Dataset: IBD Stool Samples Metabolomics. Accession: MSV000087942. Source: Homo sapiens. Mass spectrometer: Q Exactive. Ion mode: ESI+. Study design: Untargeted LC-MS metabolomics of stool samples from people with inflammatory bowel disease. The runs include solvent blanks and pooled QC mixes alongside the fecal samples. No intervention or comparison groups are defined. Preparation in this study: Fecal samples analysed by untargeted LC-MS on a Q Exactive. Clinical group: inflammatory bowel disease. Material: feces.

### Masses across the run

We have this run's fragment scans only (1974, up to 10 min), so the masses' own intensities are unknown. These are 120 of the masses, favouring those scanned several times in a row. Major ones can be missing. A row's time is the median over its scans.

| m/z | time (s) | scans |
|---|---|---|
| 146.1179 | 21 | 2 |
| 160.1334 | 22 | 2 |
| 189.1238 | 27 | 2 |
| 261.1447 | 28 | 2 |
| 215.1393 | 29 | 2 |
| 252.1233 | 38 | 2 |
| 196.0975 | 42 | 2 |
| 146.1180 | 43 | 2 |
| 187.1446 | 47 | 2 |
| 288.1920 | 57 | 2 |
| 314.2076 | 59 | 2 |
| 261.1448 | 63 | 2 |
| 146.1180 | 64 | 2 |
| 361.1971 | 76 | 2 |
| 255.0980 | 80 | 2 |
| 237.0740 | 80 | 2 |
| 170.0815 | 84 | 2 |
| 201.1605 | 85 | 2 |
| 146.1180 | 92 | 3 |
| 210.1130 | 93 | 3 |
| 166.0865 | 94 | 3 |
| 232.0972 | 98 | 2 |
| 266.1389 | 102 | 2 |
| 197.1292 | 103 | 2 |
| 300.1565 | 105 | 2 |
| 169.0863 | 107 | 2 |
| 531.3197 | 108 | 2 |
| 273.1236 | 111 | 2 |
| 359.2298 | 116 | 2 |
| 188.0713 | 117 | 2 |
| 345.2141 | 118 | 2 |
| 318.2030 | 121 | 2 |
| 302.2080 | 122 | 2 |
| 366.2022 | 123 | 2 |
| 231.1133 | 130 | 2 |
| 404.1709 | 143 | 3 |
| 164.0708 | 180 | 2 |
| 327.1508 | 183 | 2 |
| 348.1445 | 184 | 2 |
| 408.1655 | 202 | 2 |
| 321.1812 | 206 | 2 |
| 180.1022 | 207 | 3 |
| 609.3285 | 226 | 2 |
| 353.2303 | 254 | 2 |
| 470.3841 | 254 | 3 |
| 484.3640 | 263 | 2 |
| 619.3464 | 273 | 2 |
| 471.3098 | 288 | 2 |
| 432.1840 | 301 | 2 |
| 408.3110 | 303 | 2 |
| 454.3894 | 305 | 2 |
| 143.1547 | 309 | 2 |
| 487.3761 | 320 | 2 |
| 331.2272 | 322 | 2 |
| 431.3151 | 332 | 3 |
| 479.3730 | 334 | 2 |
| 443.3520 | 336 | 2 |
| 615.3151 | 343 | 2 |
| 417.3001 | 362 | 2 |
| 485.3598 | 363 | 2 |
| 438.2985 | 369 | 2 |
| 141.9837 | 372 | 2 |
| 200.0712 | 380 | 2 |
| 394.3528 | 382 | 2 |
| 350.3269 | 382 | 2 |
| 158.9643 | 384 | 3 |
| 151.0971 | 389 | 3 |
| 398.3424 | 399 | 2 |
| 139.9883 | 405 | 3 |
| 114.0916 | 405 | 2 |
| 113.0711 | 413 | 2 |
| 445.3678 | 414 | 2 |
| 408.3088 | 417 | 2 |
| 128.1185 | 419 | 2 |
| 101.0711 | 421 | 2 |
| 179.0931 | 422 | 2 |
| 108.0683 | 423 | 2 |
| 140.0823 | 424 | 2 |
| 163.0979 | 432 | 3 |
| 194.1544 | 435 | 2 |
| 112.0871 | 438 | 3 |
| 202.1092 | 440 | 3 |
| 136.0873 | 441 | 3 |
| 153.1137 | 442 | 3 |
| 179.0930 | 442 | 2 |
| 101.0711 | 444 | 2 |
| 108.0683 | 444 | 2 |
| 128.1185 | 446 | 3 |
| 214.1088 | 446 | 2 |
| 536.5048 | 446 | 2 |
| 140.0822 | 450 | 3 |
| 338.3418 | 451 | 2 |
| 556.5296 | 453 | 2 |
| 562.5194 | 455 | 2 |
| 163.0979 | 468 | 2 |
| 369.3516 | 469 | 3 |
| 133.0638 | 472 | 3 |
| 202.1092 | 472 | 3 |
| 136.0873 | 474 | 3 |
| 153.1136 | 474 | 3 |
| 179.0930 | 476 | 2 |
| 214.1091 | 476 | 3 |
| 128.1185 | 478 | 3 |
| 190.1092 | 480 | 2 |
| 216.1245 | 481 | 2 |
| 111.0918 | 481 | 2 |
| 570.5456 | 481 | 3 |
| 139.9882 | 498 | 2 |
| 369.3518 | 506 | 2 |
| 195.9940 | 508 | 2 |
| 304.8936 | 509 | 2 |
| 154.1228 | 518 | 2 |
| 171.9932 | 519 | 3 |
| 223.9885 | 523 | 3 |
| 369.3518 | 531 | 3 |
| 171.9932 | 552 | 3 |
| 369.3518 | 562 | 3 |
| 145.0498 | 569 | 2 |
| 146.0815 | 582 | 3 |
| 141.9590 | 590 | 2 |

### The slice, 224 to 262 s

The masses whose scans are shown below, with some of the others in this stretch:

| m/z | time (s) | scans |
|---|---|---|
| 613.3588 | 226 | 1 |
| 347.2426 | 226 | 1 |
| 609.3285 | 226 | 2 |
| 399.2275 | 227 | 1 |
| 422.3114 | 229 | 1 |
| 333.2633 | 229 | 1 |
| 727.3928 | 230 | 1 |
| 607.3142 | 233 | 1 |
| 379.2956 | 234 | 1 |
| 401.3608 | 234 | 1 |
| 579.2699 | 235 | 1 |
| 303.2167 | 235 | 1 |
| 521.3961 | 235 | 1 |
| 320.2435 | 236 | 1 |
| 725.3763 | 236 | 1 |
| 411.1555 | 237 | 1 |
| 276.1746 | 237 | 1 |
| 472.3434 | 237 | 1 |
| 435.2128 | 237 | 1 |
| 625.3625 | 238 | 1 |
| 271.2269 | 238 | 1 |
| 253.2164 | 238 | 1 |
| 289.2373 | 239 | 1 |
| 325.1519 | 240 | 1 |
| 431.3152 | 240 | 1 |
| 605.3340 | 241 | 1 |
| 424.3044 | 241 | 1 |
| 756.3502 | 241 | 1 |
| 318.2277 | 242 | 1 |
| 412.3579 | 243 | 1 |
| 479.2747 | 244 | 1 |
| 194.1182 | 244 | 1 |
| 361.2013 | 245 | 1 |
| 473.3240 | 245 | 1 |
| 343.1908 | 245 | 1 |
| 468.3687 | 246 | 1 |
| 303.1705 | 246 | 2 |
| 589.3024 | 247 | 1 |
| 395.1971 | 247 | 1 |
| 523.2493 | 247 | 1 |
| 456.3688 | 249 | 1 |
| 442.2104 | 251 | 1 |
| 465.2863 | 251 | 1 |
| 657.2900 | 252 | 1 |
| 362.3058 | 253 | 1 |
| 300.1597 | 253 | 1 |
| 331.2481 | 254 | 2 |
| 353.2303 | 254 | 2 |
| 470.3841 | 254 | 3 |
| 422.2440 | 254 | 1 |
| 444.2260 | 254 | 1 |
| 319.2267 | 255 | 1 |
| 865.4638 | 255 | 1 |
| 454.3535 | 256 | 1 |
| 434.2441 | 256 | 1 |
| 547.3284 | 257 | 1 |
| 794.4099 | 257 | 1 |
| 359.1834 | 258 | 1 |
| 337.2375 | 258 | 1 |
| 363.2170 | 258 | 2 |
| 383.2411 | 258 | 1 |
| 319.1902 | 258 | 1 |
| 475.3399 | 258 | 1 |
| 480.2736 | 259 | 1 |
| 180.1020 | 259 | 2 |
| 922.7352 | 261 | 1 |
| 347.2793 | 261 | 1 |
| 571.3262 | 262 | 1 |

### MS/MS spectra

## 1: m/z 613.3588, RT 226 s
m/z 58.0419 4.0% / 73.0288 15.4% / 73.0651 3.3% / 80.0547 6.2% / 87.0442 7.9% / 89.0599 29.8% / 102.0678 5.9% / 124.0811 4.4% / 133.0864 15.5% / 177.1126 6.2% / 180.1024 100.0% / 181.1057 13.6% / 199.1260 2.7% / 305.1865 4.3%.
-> Best ion formula, uncertain: C33H49N4O7+. A better scan would help confirm this.
Assigned peaks:
305.1865 = C17H25N2O3+
180.1024 = C10H14NO2+
87.0442 = C4H7O2+
73.0288 = C3H5O2+

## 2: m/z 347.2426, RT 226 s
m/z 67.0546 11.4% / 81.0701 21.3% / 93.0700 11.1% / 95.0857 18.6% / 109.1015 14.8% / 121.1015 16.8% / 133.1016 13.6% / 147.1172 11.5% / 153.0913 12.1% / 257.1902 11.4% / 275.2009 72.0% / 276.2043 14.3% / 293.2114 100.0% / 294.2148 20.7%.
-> Ion C18H35O6+, likely [M+H]+ of C18H34O6; structure open.
Assigned peaks:
293.2114 = C18H29O3+
275.2009 = C18H27O2+
257.1902 = C18H25O+
153.0913 = C9H13O2+
147.1172 = C11H15+
133.1016 = C10H13+
121.1015 = C9H13+
109.1015 = C8H13+
95.0857 = C7H11+
93.0700 = C7H9+
81.0701 = C6H9+
67.0546 = C5H7+

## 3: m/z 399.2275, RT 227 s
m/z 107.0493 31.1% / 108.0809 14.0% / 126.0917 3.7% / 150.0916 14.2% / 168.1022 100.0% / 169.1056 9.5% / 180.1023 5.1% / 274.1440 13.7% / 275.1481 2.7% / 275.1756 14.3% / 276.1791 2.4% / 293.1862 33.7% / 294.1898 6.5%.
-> Ion C23H31N2O4+, likely [M+H]+ of C23H30N2O4; structure open.
Assigned peaks:
293.1862 = C16H25N2O3+
275.1756 = C16H23N2O2+
274.1440 = C16H20NO3+
180.1023 = C10H14NO2+
168.1022 = C9H14NO2+
150.0916 = C9H12NO+
108.0809 = C7H10N+
107.0493 = C7H7O+

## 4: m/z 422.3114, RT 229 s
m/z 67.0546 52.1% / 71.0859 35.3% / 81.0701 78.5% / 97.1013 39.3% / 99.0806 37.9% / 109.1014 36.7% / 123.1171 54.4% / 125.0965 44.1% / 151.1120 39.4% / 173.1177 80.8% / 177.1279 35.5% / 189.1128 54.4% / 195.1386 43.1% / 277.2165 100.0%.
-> Likely the lipid MG 18:1;O3 (C21H40O7, [M+NH4]+).
Assigned peaks:
277.2165 = C18H29O2+
195.1386 = C12H19O2+
189.1128 = C9H17O4+
177.1279 = C12H17O+
173.1177 = C9H17O3+
151.1120 = C10H15O+
125.0965 = C8H13O+
123.1171 = C9H15+
109.1014 = C8H13+
99.0806 = C6H11O+
97.1013 = C7H13+
81.0701 = C6H9+
71.0859 = C5H11+
67.0546 = C5H7+

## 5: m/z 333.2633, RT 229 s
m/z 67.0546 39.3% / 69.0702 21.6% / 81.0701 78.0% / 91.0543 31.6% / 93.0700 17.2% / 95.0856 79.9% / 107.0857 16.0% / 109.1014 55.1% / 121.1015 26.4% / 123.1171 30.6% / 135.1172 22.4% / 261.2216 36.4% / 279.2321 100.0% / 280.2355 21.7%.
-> Ion C18H37O5+, likely [M+H]+ of C18H36O5; structure open. Class: Fatty Acyls.
Ranked candidates for C18H36O5 [M+H]+:
CCCCCC(O)C(O)CC(O)CCCCCCCCC(=O)O (in silico): 5%
9,10,13-trihydroxystearic acid, CCCCCC(O)CCC(O)C(O)CCCCCCCC(=O)O: 4%
9,12,13-trihydroxyoctadecanoic acid, CCCCCC(O)C(O)CCC(O)CCCCCCCC(=O)O (in silico): 3%
not listed: 88%
Assigned peaks:
279.2321 = C18H31O2+
261.2216 = C18H29O+
135.1172 = C10H15+
123.1171 = C9H15+
121.1015 = C9H13+
109.1014 = C8H13+
107.0857 = C8H11+
95.0856 = C7H11+
93.0700 = C7H9+
91.0543 = C7H7+
81.0701 = C6H9+
69.0702 = C5H9+
67.0546 = C5H7+

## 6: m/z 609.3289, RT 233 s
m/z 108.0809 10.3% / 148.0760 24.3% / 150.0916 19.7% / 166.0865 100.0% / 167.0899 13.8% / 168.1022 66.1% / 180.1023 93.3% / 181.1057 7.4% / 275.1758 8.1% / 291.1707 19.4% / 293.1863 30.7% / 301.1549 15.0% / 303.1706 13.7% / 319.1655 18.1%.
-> Composition C33H45N4O7+; not identified further.
Assigned peaks:
319.1655 = C17H23N2O4+
303.1706 = C17H23N2O3+
301.1549 = C17H21N2O3+
293.1863 = C16H25N2O3+
291.1707 = C16H23N2O3+
275.1758 = C16H23N2O2+
180.1023 = C10H14NO2+
168.1022 = C9H14NO2+
166.0865 = C9H12NO2+
150.0916 = C9H12NO+
148.0760 = C9H10NO+
108.0809 = C7H10N+

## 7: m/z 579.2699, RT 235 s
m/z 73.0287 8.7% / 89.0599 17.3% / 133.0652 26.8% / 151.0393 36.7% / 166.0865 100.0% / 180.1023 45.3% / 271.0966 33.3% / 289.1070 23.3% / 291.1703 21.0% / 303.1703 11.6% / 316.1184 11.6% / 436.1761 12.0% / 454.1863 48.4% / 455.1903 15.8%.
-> Best ion formula, uncertain: C32H39N2O8+.
Assigned peaks:
454.1863 = C25H28NO7+
436.1761 = C25H26NO6+
316.1184 = C17H18NO5+
303.1703 = C17H23N2O3+
291.1703 = C16H23N2O3+
289.1070 = C16H17O5+
271.0966 = C16H15O4+
180.1023 = C10H14NO2+
166.0865 = C9H12NO2+
151.0393 = C8H7O3+
133.0652 = C9H9O+
73.0287 = C3H5O2+

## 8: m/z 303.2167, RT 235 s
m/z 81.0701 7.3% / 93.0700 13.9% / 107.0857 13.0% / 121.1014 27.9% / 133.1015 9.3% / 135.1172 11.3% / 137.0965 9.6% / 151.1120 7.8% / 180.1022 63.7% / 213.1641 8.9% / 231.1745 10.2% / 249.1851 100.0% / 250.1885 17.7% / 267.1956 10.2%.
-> Ion C16H31O5+, likely [M+H]+ of C16H30O5; structure open.
Assigned peaks:
267.1956 = C16H27O3+
249.1851 = C16H25O2+
231.1745 = C16H23O+
213.1641 = C16H21+
151.1120 = C10H15O+
137.0965 = C9H13O+
135.1172 = C10H15+
133.1015 = C10H13+
121.1014 = C9H13+
107.0857 = C8H11+
93.0700 = C7H9+
81.0701 = C6H9+

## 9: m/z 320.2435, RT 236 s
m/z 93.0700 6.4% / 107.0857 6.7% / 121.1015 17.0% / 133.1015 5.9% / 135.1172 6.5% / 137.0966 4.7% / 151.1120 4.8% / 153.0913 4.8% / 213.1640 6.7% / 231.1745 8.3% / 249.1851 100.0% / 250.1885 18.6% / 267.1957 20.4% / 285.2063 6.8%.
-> Elutes with scan 8, and the two masses fit one molecule, C16H30O5, as [M+H]+ there and [M+NH4]+ here. The ion is then C16H34NO5+.
Assigned peaks:
285.2063 = C16H29O4+
267.1957 = C16H27O3+
249.1851 = C16H25O2+
231.1745 = C16H23O+
153.0913 = C9H13O2+
151.1120 = C10H15O+
137.0966 = C9H13O+
135.1172 = C10H15+
133.1015 = C10H13+
121.1015 = C9H13+
107.0857 = C8H11+
93.0700 = C7H9+

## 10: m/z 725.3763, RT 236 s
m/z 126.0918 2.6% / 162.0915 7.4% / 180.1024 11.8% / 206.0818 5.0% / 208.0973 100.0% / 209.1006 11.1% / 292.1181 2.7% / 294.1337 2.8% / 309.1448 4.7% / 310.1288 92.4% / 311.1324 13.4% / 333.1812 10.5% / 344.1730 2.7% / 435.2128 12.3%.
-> Formula candidates: C38H53N4O10+ 0.09. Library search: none.

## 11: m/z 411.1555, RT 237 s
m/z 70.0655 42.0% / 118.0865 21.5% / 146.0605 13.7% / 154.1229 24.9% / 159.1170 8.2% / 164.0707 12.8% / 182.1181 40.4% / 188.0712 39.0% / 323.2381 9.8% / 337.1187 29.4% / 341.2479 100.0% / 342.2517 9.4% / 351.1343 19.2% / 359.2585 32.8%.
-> Mass differences fit C2H4O2 to 351.1343. Fragments with one fitting formula: 159.1170 C12H15+, 154.1229 C9H16NO+, 118.0865 C5H12NO2+, 70.0655 C4H8N+. Commonly read as 70.0655 (proline immonium), though other structures fit. No formula scored well. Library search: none.

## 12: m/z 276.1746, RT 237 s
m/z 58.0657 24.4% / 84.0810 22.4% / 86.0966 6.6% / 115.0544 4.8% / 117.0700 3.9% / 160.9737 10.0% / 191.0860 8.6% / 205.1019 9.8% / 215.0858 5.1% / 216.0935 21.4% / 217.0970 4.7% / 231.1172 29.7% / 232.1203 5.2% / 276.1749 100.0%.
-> Ion C20H22N+, likely [M+H]+ of C20H21N; structure open.
Ranked candidates for C20H21N [M+H]+:
cyclobenzaprine, CN(C)CCC=C1c2ccccc2C=Cc2ccccc21: 44%
CN(C)CCC=C1C=c2ccccc2=Cc2ccccc21: 6%
not listed: 50%
Assigned peaks:
276.1749 = C20H22N+ (precursor)
231.1172 = C18H15+
216.0935 = C17H12+•
205.1019 = C16H13+
191.0860 = C15H11+
117.0700 = C9H9+
115.0544 = C9H7+
86.0966 = C5H12N+
84.0810 = C5H10N+
58.0657 = C3H8N+

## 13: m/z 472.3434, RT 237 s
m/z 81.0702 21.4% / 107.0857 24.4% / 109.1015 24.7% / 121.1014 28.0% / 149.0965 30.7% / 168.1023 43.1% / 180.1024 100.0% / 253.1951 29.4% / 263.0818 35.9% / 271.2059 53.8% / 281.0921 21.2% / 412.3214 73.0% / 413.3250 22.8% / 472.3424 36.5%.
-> Best ion formula, uncertain: C29H46NO4+. A better scan would help confirm this.
Assigned peaks:
472.3424 = C29H46NO4+ (precursor)
412.3214 = C27H42NO2+
271.2059 = C19H27O+
253.1951 = C19H25+
180.1024 = C10H14NO2+
168.1023 = C9H14NO2+
149.0965 = C10H13O+
121.1014 = C9H13+
109.1015 = C8H13+
107.0857 = C8H11+
81.0702 = C6H9+

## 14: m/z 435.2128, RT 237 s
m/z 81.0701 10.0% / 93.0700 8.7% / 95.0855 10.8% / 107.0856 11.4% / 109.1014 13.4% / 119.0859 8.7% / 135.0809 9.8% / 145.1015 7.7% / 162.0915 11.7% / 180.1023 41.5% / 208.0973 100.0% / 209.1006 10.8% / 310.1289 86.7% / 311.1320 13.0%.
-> Best ion formula, uncertain: C22H31N2O7+.
Assigned peaks:
310.1289 = C15H20NO6+
208.0973 = C11H14NO3+
180.1023 = C10H14NO2+
162.0915 = C10H12NO+
145.1015 = C11H13+
135.0809 = C9H11O+
119.0859 = C9H11+
109.1014 = C8H13+
107.0856 = C8H11+
95.0855 = C7H11+
93.0700 = C7H9+
81.0701 = C6H9+

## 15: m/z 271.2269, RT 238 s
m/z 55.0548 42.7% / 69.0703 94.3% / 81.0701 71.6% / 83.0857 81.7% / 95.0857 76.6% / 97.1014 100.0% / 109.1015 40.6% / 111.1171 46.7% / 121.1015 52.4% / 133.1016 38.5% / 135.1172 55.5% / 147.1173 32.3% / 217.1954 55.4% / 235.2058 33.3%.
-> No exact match. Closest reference: FA 16:1 ([M+H]+ 255.2319), shifted by +15.9949 (+O). 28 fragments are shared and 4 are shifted. That gives C16H30O3 ([M+H]+). Suggests an extra oxygen (hydroxylated or oxidized form). The link is tentative.
Assigned peaks:
235.2058 = C16H27O+
135.1172 = C10H15+
121.1015 = C9H13+
111.1171 = C8H15+
109.1015 = C8H13+
97.1014 = C7H13+
95.0857 = C7H11+
83.0857 = C6H11+
81.0701 = C6H9+
69.0703 = C5H9+
55.0548 = C4H7+

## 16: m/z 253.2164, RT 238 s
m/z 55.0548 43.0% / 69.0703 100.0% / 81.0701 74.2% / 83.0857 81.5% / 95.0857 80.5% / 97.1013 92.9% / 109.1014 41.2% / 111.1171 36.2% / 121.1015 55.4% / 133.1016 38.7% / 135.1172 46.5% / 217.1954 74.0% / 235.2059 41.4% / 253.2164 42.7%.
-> Appears at about the same time as scan 15, and the two masses fit one molecule, C16H30O3, as [M+H]+ there and [M+H-H2O]+ here. So this ion is probably C16H29O2+.
Assigned peaks:
253.2164 = C16H29O2+ (precursor)
235.2059 = C16H27O+
217.1954 = C16H25+
135.1172 = C10H15+
133.1016 = C10H13+
121.1015 = C9H13+
111.1171 = C8H15+
109.1014 = C8H13+
97.1013 = C7H13+
95.0857 = C7H11+
83.0857 = C6H11+
81.0701 = C6H9+
69.0703 = C5H9+
55.0548 = C4H7+

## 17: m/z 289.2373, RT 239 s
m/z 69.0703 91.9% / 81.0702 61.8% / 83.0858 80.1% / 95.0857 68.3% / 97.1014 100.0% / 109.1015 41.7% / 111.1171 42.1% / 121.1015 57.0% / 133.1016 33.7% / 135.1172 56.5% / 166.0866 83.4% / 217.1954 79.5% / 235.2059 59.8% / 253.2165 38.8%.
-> Ion C16H33O4+, likely [M+H]+ of C16H32O4; structure open.
Ranked candidates for C16H32O4 [M+H]+:
10,16-dihydroxyhexadecanoic acid, O=C(O)CCCCCCCCC(O)CCCCCCO: 13%
9,16-dihydroxy-palmitic acid, O=C(O)CCCCCCCC(O)CCCCCCCO: 5%
11,16-dihydroxyhexadecanoic acid, O=C(O)CCCCCCCCCC(O)CCCCCO: 3%
not listed: 79%
Assigned peaks:
253.2165 = C16H29O2+
235.2059 = C16H27O+
217.1954 = C16H25+
135.1172 = C10H15+
133.1016 = C10H13+
121.1015 = C9H13+
111.1171 = C8H15+
109.1015 = C8H13+
97.1014 = C7H13+
95.0857 = C7H11+
83.0858 = C6H11+
81.0702 = C6H9+
69.0703 = C5H9+

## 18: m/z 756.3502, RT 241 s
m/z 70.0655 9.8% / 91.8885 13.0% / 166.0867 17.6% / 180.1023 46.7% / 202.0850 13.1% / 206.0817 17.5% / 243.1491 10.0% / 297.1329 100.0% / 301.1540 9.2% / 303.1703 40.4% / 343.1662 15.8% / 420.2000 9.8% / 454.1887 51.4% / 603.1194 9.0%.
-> Fragments with one fitting formula: 70.0655 C4H8N+. No formula scored well. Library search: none.

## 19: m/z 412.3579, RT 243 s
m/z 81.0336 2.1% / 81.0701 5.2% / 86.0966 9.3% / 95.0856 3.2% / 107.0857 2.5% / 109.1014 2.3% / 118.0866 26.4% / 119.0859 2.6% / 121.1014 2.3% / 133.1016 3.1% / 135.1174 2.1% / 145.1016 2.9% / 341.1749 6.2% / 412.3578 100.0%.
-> Fragments with one fitting formula: 145.1016 C11H13+, 135.1174 C10H15+, 133.1016 C10H13+, 121.1014 C9H13+, 119.0859 C9H11+, 118.0866 C5H12NO2+, 109.1014 C8H13+, 107.0857 C8H11+, 95.0856 C7H11+, 86.0966 C5H12N+, 81.0701 C6H9+, 81.0336 C5H5O+. Commonly read as 86.0966 (leucine or isoleucine immonium), though other structures fit. No formula scored well. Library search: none.

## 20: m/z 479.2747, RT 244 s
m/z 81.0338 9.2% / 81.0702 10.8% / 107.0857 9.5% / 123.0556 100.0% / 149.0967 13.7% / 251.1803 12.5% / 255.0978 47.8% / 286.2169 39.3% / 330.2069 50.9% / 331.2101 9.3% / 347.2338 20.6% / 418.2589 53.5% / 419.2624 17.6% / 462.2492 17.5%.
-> Composition C25H39N2O7+; not identified further.
Assigned peaks:
462.2492 = C25H36NO7+
418.2589 = C24H36NO5+
347.2338 = C20H31N2O3+
330.2069 = C20H28NO3+
286.2169 = C19H28NO+
255.0978 = C11H15N2O5+
251.1803 = C19H23+
149.0967 = C10H13O+
123.0556 = C6H7N2O+
107.0857 = C8H11+
81.0702 = C6H9+
81.0338 = C5H5O+

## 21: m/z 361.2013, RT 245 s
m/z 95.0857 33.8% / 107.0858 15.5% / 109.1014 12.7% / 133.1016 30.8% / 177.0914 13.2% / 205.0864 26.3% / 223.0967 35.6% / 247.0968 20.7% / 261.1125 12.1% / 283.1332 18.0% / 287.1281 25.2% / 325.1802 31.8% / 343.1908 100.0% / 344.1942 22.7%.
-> Composition C21H29O5+; not identified further.
Assigned peaks:
343.1908 = C21H27O4+
325.1802 = C21H25O3+
287.1281 = C17H19O4+
283.1332 = C18H19O3+
261.1125 = C15H17O4+
247.0968 = C14H15O4+
223.0967 = C12H15O4+
205.0864 = C12H13O3+
177.0914 = C11H13O2+
133.1016 = C10H13+
109.1014 = C8H13+
107.0858 = C8H11+
95.0857 = C7H11+

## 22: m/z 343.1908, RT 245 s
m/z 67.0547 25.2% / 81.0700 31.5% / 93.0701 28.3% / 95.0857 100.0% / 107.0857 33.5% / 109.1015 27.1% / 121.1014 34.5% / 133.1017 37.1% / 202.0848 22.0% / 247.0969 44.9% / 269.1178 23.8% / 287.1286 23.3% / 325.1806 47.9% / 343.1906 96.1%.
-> Composition C21H27O4+; not identified further.
Assigned peaks:
343.1906 = C21H27O4+ (precursor)
325.1806 = C21H25O3+
287.1286 = C17H19O4+
269.1178 = C17H17O3+
247.0969 = C14H15O4+
133.1017 = C10H13+
121.1014 = C9H13+
109.1015 = C8H13+
107.0857 = C8H11+
95.0857 = C7H11+
93.0701 = C7H9+
81.0700 = C6H9+
67.0547 = C5H7+

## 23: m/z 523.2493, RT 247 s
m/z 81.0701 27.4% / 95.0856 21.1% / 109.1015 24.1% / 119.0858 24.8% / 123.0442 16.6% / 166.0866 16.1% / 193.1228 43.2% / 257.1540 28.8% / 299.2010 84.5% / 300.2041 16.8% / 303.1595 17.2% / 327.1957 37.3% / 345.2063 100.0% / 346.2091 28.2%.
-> Fragments with one fitting formula: 123.0442 C7H7O2+, 119.0858 C9H11+, 109.1015 C8H13+, 95.0856 C7H11+, 81.0701 C6H9+. No formula scored well. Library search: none.

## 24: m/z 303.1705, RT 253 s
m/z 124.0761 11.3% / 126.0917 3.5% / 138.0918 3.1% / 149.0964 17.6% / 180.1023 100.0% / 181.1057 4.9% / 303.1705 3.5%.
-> Best ion formula, uncertain: C17H23N2O3+.
Assigned peaks:
303.1705 = C17H23N2O3+ (precursor)
180.1023 = C10H14NO2+
149.0964 = C10H13O+
124.0761 = C7H10NO+

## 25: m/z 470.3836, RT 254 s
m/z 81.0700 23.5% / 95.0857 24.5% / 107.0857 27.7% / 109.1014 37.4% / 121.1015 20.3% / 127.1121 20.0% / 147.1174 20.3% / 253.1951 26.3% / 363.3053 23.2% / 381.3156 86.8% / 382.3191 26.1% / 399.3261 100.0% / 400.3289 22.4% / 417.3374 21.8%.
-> Ion C27H52NO5+, likely [M+NH4]+ of C27H48O5; structure open.
Ranked candidates for C27H48O5 [M+NH4]+:
5beta-Bufol, CC(CCCC(C)(O)CO)C1CCC2C3C(O)CC4CC(O)CCC4(C)C3CC(O)C12C: 14%
5b-Cholestane-3a,7a,12a,24,25-pentol, CC(CCC(O)C(C)(C)O)C1CCC2C3C(O)CC4CC(O)CCC4(C)C3CC(O)C12C: 8%
5b-Cholestane-3a,7a,12a,23R,25-pentol, CC(CC(O)CC(C)(C)O)C1CCC2C3C(O)CC4CC(O)CCC4(C)C3CC(O)C12C: 5%
5beta-cholestane-3alpha,7alpha,12alpha,24,26-pentol, CC(CO)C(O)CCC(C)C1CCC2C3C(O)CC4CC(O)CCC4(C)C3CC(O)C12C: 4%
not listed: 69%
Assigned peaks:
417.3374 = C27H45O3+
399.3261 = C27H43O2+
381.3156 = C27H41O+
253.1951 = C19H25+
147.1174 = C11H15+
127.1121 = C8H15O+
121.1015 = C9H13+
109.1014 = C8H13+
107.0857 = C8H11+
95.0857 = C7H11+
81.0700 = C6H9+

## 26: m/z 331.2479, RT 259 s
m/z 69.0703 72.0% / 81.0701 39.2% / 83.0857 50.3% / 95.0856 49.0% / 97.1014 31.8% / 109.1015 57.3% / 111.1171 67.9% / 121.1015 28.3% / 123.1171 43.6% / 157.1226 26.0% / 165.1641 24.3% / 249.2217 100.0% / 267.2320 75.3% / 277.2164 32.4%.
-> Level 3: related to the [M+H]+ ion of bempedoic acid, CC(C)(CCCCCC(O)CCCCCC(C)(C)C(=O)O)C(=O)O, with -CH2 (-14.0157 Da). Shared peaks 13, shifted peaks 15. Formula C18H34O5, [M+H]+. Suggests one CH2 fewer (demethylated form or lower homolog). The link is tentative.
Assigned peaks:
277.2164 = C18H29O2+
267.2320 = C17H31O2+
249.2217 = C17H29O+
165.1641 = C12H21+
123.1171 = C9H15+
121.1015 = C9H13+
111.1171 = C8H15+
109.1015 = C8H13+
97.1014 = C7H13+
95.0856 = C7H11+
83.0857 = C6H11+
81.0701 = C6H9+
69.0703 = C5H9+

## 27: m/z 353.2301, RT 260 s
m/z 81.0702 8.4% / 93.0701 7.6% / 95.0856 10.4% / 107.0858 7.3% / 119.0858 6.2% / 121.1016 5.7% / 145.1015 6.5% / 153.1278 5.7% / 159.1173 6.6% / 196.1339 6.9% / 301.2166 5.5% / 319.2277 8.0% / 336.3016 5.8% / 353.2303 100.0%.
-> Elutes with scan 26, and the two masses fit one molecule, C18H34O5, as [M+H]+ there and [M+Na]+ here. That would make the ion C18H34NaO5+.
Assigned peaks:
353.2303 = C18H34NaO5+ (precursor)
159.1173 = C12H15+
153.1278 = C10H17O+
145.1015 = C11H13+
121.1016 = C9H13+
119.0858 = C9H11+
107.0858 = C8H11+
95.0856 = C7H11+
93.0701 = C7H9+
81.0702 = C6H9+

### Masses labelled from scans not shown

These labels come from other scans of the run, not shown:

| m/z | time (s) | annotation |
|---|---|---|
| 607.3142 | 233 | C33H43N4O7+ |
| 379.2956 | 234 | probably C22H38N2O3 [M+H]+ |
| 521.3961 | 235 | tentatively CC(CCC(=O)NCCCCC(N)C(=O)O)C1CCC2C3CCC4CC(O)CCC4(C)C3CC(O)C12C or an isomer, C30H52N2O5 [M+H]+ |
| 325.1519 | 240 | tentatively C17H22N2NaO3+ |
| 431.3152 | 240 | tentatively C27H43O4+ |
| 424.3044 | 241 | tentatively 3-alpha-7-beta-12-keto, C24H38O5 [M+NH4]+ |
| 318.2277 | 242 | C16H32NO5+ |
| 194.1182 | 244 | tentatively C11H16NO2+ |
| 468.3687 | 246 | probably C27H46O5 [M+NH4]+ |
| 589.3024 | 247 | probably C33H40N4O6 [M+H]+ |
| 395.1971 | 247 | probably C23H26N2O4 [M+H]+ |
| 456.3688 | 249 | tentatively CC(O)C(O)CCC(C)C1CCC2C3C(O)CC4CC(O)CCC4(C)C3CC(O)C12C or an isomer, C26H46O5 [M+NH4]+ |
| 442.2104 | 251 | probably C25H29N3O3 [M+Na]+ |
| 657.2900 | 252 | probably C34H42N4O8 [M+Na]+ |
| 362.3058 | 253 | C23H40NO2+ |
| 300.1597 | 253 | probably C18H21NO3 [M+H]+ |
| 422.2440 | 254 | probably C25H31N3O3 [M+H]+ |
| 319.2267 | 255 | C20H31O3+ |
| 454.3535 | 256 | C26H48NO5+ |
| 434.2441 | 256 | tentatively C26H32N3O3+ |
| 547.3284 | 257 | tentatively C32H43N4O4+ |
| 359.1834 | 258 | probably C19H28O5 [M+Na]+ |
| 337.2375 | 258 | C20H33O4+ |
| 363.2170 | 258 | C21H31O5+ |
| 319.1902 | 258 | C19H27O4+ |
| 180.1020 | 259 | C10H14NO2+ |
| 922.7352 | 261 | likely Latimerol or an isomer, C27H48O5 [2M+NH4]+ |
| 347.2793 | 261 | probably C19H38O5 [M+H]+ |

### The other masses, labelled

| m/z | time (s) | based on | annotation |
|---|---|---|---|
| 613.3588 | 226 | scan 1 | tentatively C33H49N4O7+ |
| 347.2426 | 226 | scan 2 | probably C18H34O6 [M+H]+ |
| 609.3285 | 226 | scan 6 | C33H45N4O7+ |
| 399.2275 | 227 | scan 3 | probably C23H30N2O4 [M+H]+ |
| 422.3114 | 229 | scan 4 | likely MG 18:1;O3, C21H40O7 [M+NH4]+ |
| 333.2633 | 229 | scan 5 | probably C18H36O5 [M+H]+ |
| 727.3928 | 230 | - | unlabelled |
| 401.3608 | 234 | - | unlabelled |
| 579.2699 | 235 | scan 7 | tentatively C32H39N2O8+ |
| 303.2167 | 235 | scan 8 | probably C16H30O5 [M+H]+ |
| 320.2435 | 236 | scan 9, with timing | probably [M+NH4]+ of the molecule that gives 303.2167 (C16H30O5) |
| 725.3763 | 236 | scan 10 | unlabelled |
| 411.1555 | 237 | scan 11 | unlabelled |
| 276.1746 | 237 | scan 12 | probably C20H21N [M+H]+ |
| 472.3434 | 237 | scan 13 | tentatively C29H46NO4+ |
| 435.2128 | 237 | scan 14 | tentatively C22H31N2O7+ |
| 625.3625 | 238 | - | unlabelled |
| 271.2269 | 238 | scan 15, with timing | probably [M+H-H2O]+ of the molecule that gives 289.2373 (C16H32O4) |
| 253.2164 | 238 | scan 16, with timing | probably [M+H-2H2O]+ of the molecule that gives 289.2373 (C16H32O4) |
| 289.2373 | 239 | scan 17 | probably C16H32O4 [M+H]+ |
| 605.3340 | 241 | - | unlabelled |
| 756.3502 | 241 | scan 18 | unlabelled |
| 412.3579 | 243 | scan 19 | unlabelled |
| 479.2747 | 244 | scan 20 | C25H39N2O7+ |
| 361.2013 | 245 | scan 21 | C21H29O5+ |
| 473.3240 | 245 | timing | probably [M+Na]+ of the molecule that gives 468.3687 (C27H46O5) |
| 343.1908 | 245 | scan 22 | C21H27O4+ |
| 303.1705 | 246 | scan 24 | tentatively C17H23N2O3+ |
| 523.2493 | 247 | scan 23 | unlabelled |
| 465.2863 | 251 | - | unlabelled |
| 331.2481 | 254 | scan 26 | probably C18H34O5 [M+H]+ |
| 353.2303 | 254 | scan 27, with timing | probably [M+Na]+ of the molecule that gives 331.2481 (C18H34O5) |
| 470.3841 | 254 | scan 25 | probably C27H48O5 [M+NH4]+ |
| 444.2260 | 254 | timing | probably [M+Na]+ of the molecule that gives 422.2440 (C25H31N3O3) |
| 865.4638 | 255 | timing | probably [2M+Na]+ of the molecule that gives 422.2440 (C25H31N3O3) |
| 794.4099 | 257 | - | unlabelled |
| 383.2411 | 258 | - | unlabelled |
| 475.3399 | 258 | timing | probably [M+Na]+ of the molecule that gives 922.7352 (likely Latimerol or an isomer) |
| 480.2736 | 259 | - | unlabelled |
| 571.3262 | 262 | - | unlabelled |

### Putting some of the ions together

- At 235 s, 2 masses probably come from one molecule, C16H30O5: 303.2167 [M+H]+ and 320.2435 [M+NH4]+.
- At 239 s, 3 masses probably come from one molecule, C16H32O4: 289.2373 [M+H]+, 271.2269 [M+H-H2O]+ and 253.2164 [M+H-2H2O]+.
- At 246 s, 2 masses probably come from one molecule, C27H46O5: 468.3687 [M+NH4]+ and 473.3240 [M+Na]+.
- At 254 s, 2 masses probably come from one molecule, C18H34O5: 331.2481 [M+H]+ and 353.2303 [M+Na]+.
- At 254 s, 3 masses probably come from one molecule, C25H31N3O3: 422.2440 [M+H]+, 444.2260 [M+Na]+ and 865.4638 [2M+Na]+.
- At 261 s, 2 masses probably come from one molecule, likely Latimerol or an isomer (C27H48O5): 922.7352 [2M+NH4]+ and 475.3399 [M+Na]+.